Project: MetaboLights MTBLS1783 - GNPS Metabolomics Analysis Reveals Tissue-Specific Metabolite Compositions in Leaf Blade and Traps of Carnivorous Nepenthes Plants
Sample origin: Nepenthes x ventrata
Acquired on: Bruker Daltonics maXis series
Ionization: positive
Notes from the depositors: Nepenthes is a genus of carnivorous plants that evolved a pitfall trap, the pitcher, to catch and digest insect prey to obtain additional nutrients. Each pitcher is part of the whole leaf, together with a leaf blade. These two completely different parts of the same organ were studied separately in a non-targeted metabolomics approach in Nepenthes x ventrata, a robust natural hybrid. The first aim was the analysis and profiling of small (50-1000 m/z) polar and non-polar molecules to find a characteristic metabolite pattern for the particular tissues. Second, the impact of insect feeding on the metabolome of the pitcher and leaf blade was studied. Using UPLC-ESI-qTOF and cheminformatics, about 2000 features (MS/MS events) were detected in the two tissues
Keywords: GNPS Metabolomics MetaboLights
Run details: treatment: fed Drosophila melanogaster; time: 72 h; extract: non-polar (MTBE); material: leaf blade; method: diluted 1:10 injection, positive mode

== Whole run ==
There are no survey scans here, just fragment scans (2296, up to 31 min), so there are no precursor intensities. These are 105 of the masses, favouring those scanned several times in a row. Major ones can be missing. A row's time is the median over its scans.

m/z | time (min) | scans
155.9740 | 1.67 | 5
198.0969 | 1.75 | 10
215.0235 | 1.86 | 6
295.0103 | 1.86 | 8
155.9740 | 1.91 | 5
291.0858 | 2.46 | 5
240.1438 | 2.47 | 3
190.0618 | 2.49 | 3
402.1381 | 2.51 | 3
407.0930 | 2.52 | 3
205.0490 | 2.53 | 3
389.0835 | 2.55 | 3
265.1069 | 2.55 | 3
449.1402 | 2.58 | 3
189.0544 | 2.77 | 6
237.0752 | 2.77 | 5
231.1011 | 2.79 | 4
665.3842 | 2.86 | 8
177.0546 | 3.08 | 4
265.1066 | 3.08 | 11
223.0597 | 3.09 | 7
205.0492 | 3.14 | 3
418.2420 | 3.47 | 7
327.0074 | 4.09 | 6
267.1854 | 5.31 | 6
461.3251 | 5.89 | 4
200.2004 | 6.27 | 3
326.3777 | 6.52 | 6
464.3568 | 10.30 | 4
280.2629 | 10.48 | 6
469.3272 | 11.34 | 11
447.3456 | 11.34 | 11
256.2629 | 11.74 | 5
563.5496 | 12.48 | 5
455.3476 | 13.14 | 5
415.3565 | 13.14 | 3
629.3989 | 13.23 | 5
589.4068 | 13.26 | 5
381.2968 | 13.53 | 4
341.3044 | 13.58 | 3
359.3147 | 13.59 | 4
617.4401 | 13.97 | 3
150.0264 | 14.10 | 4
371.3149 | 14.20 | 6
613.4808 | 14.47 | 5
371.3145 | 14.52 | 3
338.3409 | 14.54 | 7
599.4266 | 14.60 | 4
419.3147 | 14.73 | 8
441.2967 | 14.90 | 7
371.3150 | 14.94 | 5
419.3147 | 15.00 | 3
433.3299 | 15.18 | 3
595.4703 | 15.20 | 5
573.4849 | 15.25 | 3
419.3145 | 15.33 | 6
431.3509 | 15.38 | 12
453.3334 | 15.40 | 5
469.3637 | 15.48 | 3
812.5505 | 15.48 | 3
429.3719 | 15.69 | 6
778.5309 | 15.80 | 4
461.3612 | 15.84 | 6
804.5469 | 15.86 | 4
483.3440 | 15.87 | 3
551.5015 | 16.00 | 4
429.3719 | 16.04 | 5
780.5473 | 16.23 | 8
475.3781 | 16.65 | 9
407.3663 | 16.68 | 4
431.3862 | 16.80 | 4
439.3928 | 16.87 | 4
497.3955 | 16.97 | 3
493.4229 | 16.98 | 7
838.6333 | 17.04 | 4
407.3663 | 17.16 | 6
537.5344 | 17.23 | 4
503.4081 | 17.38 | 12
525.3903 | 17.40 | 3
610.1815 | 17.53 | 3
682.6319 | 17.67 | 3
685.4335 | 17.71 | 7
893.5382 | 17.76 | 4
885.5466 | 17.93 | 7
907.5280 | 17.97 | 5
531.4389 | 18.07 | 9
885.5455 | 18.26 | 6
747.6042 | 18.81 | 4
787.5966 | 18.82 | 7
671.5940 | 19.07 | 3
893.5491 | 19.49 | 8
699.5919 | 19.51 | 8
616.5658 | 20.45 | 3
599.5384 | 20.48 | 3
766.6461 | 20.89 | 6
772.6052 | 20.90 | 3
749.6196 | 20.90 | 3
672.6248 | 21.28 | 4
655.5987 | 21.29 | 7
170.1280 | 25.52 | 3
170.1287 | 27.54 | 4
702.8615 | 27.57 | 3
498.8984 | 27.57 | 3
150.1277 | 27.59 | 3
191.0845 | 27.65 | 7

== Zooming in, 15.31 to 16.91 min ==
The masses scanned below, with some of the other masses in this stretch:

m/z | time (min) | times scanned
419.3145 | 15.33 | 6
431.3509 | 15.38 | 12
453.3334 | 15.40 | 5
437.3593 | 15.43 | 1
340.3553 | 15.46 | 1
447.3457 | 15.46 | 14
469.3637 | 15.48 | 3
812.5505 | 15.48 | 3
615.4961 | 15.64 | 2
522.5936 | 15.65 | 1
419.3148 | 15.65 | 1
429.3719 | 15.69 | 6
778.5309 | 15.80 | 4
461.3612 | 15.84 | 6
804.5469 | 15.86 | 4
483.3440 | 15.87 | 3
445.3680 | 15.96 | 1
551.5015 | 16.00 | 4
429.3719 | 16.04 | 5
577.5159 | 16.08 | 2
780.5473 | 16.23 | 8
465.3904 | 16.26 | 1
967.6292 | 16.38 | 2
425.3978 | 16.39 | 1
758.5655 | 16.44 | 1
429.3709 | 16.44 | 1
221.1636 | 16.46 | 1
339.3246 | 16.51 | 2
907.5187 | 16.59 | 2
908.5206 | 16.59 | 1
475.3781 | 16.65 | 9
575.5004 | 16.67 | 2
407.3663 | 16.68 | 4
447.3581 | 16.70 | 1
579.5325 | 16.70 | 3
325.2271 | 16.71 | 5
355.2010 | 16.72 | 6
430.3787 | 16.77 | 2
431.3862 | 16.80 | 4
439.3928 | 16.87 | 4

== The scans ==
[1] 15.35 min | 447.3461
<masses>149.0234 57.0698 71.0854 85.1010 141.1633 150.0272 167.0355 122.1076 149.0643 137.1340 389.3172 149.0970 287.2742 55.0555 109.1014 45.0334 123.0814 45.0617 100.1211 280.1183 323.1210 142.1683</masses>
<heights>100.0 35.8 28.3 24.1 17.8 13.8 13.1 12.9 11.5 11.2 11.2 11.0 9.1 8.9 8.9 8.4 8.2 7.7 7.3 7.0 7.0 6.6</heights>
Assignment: Ion C28H47O4+, likely [M+H]+ of C28H46O4; structure open. Confidence 0.93. Likely class: Benzene and substituted derivatives.
Annotated peaks:
  287.2742 C21H35+
  149.0234 C8H5O3+
  141.1633 C10H21+
  109.1014 C8H13+
  85.1010 C6H13+
  71.0854 C5H11+
  57.0698 C4H9+
  45.0334 C2H5O+

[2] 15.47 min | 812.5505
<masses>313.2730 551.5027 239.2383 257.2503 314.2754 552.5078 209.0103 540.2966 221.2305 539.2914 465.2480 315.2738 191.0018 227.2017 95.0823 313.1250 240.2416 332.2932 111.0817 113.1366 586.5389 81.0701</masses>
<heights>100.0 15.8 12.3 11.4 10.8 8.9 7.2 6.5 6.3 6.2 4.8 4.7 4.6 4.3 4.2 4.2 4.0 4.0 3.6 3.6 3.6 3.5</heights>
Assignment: sulfoquinovosyldiacylglycerol; SQDG 16:0_16:0; C41H78O12S; [M+NH4]+.
Annotated peaks:
  551.5027 C35H67O4+
  465.2480 C22H41O8S+
  313.2730 C19H37O3+
  313.1250 C19H21O2S+
  227.2017 C14H27O2+
  209.0103 C6H9O6S+

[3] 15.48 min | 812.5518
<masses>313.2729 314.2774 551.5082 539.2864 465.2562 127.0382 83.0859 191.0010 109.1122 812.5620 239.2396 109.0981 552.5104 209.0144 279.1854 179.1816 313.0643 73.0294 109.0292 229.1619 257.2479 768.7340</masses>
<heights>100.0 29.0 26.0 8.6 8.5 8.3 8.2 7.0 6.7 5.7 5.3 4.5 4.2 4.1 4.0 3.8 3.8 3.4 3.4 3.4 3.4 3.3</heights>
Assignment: Best ion formula, uncertain: C41H82NO12S+. Confidence 0.60. Likely class: Glycerolipids.
Annotated peaks:
  812.5620 C41H82NO12S+ (precursor)
  539.2864 C25H47O10S+
  313.2729 C19H37O3+
  191.0010 C6H7O5S+
  127.0382 C6H7O3+
  83.0859 C6H11+

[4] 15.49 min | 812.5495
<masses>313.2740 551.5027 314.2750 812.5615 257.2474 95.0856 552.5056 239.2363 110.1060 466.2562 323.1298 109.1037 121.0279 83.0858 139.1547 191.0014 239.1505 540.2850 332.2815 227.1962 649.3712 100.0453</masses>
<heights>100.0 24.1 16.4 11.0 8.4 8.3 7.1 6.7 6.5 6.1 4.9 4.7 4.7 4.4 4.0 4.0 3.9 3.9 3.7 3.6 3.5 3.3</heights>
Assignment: sulfoquinovosyldiacylglycerol; SQDG 16:0_16:0; C41H78O12S; [M+NH4]+. The spectrum gives chain length, not branching or attachment site.
Annotated peaks:
  812.5615 C41H82NO12S+ (precursor)
  551.5027 C35H67O4+
  323.1298 C17H23O4S+
  313.2740 C19H37O3+
  257.2474 C16H33O2+
  239.2363 C16H31O+
  121.0279 C7H5O2+
  95.0856 C7H11+
  83.0858 C6H11+

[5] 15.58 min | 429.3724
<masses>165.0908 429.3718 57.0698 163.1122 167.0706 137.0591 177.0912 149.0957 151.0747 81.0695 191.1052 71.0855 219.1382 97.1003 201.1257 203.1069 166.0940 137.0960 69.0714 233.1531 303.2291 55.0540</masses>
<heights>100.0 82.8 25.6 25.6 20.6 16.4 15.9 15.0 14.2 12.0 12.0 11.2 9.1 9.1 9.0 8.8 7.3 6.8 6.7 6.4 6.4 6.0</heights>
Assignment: Best ion formula, uncertain: C29H49O2+. Confidence 0.88. Likely class: Prenol lipids.
Annotated peaks:
  429.3718 C29H49O2+ (precursor)
  303.2291 C20H31O2+
  233.1531 C15H21O2+
  219.1382 C14H19O2+
  203.1069 C13H15O2+
  201.1257 C14H17O+
  191.1052 C12H15O2+
  177.0912 C11H13O2+
  165.0908 C10H13O2+
  163.1122 C11H15O+
  151.0747 C9H11O2+
  149.0957 C10H13O+
  137.0960 C9H13O+
  137.0591 C8H9O2+
  97.1003 C7H13+
  81.0695 C6H9+
  71.0855 C5H11+
  57.0698 C4H9+
  55.0540 C4H7+

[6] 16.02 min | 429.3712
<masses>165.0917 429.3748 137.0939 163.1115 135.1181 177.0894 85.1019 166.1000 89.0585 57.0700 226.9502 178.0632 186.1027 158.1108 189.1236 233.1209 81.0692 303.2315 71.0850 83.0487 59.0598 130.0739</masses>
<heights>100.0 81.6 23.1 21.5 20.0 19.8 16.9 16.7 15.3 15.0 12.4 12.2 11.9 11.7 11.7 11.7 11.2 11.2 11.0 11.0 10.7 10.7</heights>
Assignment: Composition C29H49O2+; not identified further. Confidence 0.94.
Annotated peaks:
  429.3748 C29H49O2+ (precursor)
  303.2315 C20H31O2+
  186.1027 C13H14O+•
  177.0894 C11H13O2+
  165.0917 C10H13O2+
  163.1115 C11H15O+
  85.1019 C6H13+
  83.0487 C5H7O+
  81.0692 C6H9+
  71.0850 C5H11+
  57.0700 C4H9+

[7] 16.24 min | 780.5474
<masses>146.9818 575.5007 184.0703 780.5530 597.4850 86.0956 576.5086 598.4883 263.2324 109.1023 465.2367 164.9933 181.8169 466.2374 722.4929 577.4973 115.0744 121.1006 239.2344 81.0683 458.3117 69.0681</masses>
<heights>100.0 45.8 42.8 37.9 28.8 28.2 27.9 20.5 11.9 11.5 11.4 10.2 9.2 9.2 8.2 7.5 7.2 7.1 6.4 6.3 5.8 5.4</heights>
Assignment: Tentatively the lipid PC 34:2 (C42H80NO8P, [M+Na]+). Confidence 0.55.
Annotated peaks:
  780.5530 C42H80NNaO8P+ (precursor)
  598.4883 C33H70NNaO4P+
  465.2367 C23H39NaO6P+
  263.2324 C16H32NaO+
  146.9818 C2H5NaO4P+
  121.1006 C9H13+
  115.0744 C6H11O2+
  86.0956 C5H12N+

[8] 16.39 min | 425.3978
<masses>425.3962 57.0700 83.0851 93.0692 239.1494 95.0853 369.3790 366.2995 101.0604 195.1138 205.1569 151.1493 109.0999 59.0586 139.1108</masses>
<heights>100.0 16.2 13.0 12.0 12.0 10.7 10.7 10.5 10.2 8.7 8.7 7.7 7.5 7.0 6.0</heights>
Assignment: Best ion formula, uncertain: C27H53O3+. A better scan would help confirm this. Confidence 0.79.
Annotated peaks:
  425.3962 C27H53O3+ (precursor)
  205.1569 C14H21O+
  139.1108 C9H15O+
  109.0999 C8H13+
  101.0604 C5H9O2+
  95.0853 C7H11+
  93.0692 C7H9+
  83.0851 C6H11+
  57.0700 C4H9+

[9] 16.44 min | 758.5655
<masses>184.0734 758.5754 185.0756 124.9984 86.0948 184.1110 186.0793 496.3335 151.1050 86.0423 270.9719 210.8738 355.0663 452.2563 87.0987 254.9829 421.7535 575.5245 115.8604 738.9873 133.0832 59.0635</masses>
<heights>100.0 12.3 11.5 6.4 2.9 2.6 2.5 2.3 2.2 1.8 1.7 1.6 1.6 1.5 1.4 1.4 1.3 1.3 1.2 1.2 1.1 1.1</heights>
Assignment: PC 34:2, C42H80NO8P, [M+H]+; phosphatidylcholine by its class-specific fragments.
Annotated peaks:
  758.5754 C42H81NO8P+ (precursor)
  184.0734 C5H15NO4P+
  124.9984 C2H6O4P+

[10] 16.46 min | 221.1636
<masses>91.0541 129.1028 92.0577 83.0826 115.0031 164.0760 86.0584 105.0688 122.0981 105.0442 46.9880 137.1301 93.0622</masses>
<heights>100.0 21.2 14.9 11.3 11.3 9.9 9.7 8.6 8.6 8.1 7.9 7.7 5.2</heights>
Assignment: Composition C13H21N2O+; not identified further. A better scan would help confirm this. Confidence 0.95.
Annotated peaks:
  129.1028 C6H13N2O+ loss of C7H8
  105.0688 C8H9+
  105.0442 C6H5N2+
  91.0541 C7H7+

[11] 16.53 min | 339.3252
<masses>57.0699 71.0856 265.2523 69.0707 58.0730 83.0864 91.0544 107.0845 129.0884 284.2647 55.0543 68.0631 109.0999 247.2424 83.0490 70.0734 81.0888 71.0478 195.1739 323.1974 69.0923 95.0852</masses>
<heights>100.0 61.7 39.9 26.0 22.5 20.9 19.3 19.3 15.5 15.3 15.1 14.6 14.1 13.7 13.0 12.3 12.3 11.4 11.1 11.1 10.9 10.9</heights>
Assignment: C22H43O2+ fits the precursor's mass; [M+H]+ of C22H42O2. Structure not assigned.
Annotated peaks:
  265.2523 C18H33O+ loss of C4H10O
  195.1739 C13H23O+
  109.0999 C8H13+
  107.0845 C8H11+
  95.0852 C7H11+
  91.0544 C7H7+
  83.0864 C6H11+
  83.0490 C5H7O+
  71.0856 C5H11+
  69.0707 C5H9+
  57.0699 C4H9+
  55.0543 C4H7+

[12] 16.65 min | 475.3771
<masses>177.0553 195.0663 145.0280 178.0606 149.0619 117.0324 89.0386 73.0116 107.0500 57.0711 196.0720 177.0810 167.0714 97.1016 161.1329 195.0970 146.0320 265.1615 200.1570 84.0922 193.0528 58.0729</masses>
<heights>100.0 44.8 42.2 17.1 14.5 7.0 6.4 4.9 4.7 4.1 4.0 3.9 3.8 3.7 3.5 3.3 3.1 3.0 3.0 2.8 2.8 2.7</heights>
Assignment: Tentatively icosyl (E)-3-(4-hydroxy-3-methoxyphenyl)prop-2-enoate, CCCCCCCCCCCCCCCCCCCCOC(=O)C=Cc1ccc(O)c(OC)c1 or a related isomer (C30H50O4, [M+H]+). Confidence 0.63. Likely class: Cinnamic acids and derivatives.
Annotated peaks:
  177.0553 C10H9O3+
  145.0280 C9H5O2+
  117.0324 C8H5O+
  107.0500 C7H7O+
  89.0386 C7H5+

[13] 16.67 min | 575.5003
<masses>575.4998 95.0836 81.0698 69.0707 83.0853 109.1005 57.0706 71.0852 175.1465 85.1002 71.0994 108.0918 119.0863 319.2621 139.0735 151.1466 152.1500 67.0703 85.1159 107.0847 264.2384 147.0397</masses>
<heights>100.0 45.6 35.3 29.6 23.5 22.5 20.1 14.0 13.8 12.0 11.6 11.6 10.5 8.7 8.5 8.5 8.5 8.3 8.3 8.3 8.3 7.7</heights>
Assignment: Best ion formula, uncertain: C37H67O4+.

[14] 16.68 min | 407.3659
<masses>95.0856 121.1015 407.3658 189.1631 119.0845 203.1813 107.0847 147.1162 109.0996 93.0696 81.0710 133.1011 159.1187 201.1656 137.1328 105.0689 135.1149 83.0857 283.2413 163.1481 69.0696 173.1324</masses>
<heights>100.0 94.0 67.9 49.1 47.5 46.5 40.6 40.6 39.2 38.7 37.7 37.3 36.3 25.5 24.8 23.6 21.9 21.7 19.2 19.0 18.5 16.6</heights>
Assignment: Composition C30H47+; not identified further. Confidence 0.97.
Annotated peaks:
  407.3658 C30H47+ (precursor)
  283.2413 C21H31+
  189.1631 C14H21+
  173.1324 C13H17+
  163.1481 C12H19+
  147.1162 C11H15+
  137.1328 C10H17+
  133.1011 C10H13+
  121.1015 C9H13+
  119.0845 C9H11+
  107.0847 C8H11+
  105.0689 C8H9+
  95.0856 C7H11+
  93.0696 C7H9+
  83.0857 C6H11+
  69.0696 C5H9+

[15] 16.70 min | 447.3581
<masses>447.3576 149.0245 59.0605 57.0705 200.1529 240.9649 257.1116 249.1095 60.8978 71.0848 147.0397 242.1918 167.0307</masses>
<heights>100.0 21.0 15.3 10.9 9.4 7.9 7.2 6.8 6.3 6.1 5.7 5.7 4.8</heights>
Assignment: Composition C30H48NaO+; not identified further. Another ion of the same compound would help confirm this.

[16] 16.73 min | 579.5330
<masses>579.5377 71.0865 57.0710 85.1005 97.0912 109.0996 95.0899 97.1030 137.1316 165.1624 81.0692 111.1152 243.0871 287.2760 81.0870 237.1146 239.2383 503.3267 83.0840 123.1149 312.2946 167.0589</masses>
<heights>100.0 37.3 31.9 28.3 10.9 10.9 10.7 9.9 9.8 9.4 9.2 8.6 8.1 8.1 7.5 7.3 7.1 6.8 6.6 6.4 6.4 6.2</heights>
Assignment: Best ion formula, uncertain: C37H71O4+. A better scan would help confirm this.

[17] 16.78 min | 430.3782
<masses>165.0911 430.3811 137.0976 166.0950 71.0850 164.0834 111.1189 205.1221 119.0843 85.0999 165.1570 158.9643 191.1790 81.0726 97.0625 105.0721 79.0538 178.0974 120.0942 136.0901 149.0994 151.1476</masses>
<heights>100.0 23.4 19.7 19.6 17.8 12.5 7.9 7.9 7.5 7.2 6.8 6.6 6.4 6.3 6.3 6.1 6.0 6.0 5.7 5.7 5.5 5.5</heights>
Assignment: By mass alone: 151.1476 C11H19+, 85.0999 C6H13+, 79.0538 C6H7+, 71.0850 C5H11+. No confident formula. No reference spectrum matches.

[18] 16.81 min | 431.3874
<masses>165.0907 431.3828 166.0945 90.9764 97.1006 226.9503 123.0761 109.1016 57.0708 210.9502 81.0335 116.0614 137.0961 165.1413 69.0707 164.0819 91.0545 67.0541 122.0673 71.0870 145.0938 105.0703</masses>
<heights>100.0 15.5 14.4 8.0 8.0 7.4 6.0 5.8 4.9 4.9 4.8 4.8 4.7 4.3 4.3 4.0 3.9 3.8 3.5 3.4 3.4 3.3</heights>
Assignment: Composition C29H51O2+; not identified further. Confidence 0.99.
Annotated peaks:
  165.0907 C10H13O2+
  137.0961 C9H13O+
  109.1016 C8H13+
  97.1006 C7H13+
  81.0335 C5H5O+
  69.0707 C5H9+
  57.0708 C4H9+

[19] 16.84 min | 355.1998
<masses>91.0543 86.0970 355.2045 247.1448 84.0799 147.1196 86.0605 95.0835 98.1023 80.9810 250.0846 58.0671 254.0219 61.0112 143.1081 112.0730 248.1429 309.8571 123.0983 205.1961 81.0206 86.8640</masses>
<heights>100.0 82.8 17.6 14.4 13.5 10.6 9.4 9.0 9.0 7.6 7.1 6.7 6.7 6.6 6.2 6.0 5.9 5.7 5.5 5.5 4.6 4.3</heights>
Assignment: Composition C21H27N2O3+; not identified further. A better scan would help confirm this. Confidence 0.91.
Annotated peaks:
  355.2045 C21H27N2O3+ (precursor)
  248.1429 C18H18N+
  247.1448 C14H19N2O2+
  91.0543 C7H7+
  86.0970 C5H12N+
  86.0605 C4H8NO+
  84.0799 C5H10N+

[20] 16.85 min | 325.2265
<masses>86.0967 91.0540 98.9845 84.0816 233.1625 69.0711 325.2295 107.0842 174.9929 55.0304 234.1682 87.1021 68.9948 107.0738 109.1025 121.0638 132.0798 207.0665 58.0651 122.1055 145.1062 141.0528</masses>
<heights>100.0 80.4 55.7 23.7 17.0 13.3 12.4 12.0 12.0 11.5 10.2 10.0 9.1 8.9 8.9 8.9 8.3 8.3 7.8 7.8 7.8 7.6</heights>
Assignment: Likely Denatonium, CC[N+](CC)(CC(=O)Nc1c(C)cccc1C)Cc1ccccc1 (C21H29N2O, [M]+). Confidence 0.85. Likely class: Carboxylic acids and derivatives.
Annotated peaks:
  325.2295 C21H29N2O+ (precursor)
  132.0798 C9H10N+
  121.0638 C8H9O+
  107.0842 C8H11+ (piece *c1c(C)cccc1C)
  91.0540 C7H7+ benzyl/tropylium
  86.0967 C5H12N+
  84.0816 C5H10N+
  58.0651 C3H8N+
Structure candidates for C21H29N2O [M]+, most likely first:
  Denatonium, CC[N+](CC)(CC(=O)Nc1c(C)cccc1C)Cc1ccccc1, p=85%
  something else, p=15%

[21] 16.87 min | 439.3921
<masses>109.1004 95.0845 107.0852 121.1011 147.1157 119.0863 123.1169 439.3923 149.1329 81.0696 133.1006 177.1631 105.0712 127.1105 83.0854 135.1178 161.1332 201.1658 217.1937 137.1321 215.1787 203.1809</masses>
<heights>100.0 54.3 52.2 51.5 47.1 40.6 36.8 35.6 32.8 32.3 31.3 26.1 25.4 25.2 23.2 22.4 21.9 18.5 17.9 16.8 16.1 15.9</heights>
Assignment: Best ion formula, uncertain: C31H51O+. Confidence 0.82.
Annotated peaks:
  439.3923 C31H51O+ (precursor)
  217.1937 C16H25+
  215.1787 C16H23+
  177.1631 C13H21+
  161.1332 C12H17+
  149.1329 C11H17+
  147.1157 C11H15+
  137.1321 C10H17+
  133.1006 C10H13+
  127.1105 C8H15O+
  123.1169 C9H15+
  121.1011 C9H13+
  119.0863 C9H11+
  109.1004 C8H13+
  107.0852 C8H11+
  95.0845 C7H11+
  83.0854 C6H11+
  81.0696 C6H9+

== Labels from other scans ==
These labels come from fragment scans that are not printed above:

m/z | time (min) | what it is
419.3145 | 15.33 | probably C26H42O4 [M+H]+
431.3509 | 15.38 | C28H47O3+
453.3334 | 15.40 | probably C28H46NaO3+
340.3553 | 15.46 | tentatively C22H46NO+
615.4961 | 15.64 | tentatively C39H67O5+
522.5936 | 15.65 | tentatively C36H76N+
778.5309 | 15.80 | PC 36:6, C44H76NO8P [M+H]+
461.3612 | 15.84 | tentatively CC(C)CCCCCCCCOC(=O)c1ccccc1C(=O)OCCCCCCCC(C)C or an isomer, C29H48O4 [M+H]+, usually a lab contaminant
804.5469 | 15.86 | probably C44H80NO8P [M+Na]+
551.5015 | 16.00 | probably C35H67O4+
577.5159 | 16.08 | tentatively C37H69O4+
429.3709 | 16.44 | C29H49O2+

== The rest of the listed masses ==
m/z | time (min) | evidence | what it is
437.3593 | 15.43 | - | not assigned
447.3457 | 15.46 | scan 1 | probably C28H46O4 [M+H]+
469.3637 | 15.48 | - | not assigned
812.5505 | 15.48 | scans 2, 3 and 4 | SQDG 16:0_16:0, C41H78O12S [M+NH4]+
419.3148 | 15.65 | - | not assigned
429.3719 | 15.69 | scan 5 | tentatively C29H49O2+
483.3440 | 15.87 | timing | probably [M+Na]+ of the molecule that gives 461.3612 (C29H48O4), usually a lab contaminant
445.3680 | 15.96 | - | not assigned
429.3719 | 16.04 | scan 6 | C29H49O2+
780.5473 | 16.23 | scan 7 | tentatively PC 34:2, C42H80NO8P [M+Na]+
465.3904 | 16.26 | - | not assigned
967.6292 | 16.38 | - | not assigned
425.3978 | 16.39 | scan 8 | tentatively C27H53O3+
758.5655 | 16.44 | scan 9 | PC 34:2, C42H80NO8P [M+H]+
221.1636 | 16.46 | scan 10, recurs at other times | probably C13H21N2O+ (perhaps background, or a peak's tail)
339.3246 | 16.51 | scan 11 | probably C22H42O2 [M+H]+
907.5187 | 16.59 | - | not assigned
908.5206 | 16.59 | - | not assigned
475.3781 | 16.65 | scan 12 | tentatively icosyl (E)-3-(4-hydroxy-3-methoxyphenyl)prop-2-enoate or an isomer, C30H50O4 [M+H]+
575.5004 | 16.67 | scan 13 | tentatively C37H67O4+
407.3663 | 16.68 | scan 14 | C30H47+
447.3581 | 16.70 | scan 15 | probably C30H48NaO+
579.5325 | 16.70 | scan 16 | tentatively C37H71O4+
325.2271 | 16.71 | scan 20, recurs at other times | likely Denatonium, C21H29N2O [M]+, usually a lab contaminant (perhaps background, or a peak's tail)
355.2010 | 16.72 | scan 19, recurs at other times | probably C21H27N2O3+ (perhaps background, or a peak's tail)
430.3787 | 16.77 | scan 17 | not assigned
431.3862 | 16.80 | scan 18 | C29H51O2+
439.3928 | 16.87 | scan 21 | tentatively C31H51O+

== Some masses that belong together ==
- At 15.84 min, 2 masses probably come from one molecule, tentatively CC(C)CCCCCCCCOC(=O)c1ccccc1C(=O)OCCCCCCCC(C)C or an isomer (C29H48O4), usually a lab contaminant: 461.3612 [M+H]+ and 483.3440 [M+Na]+.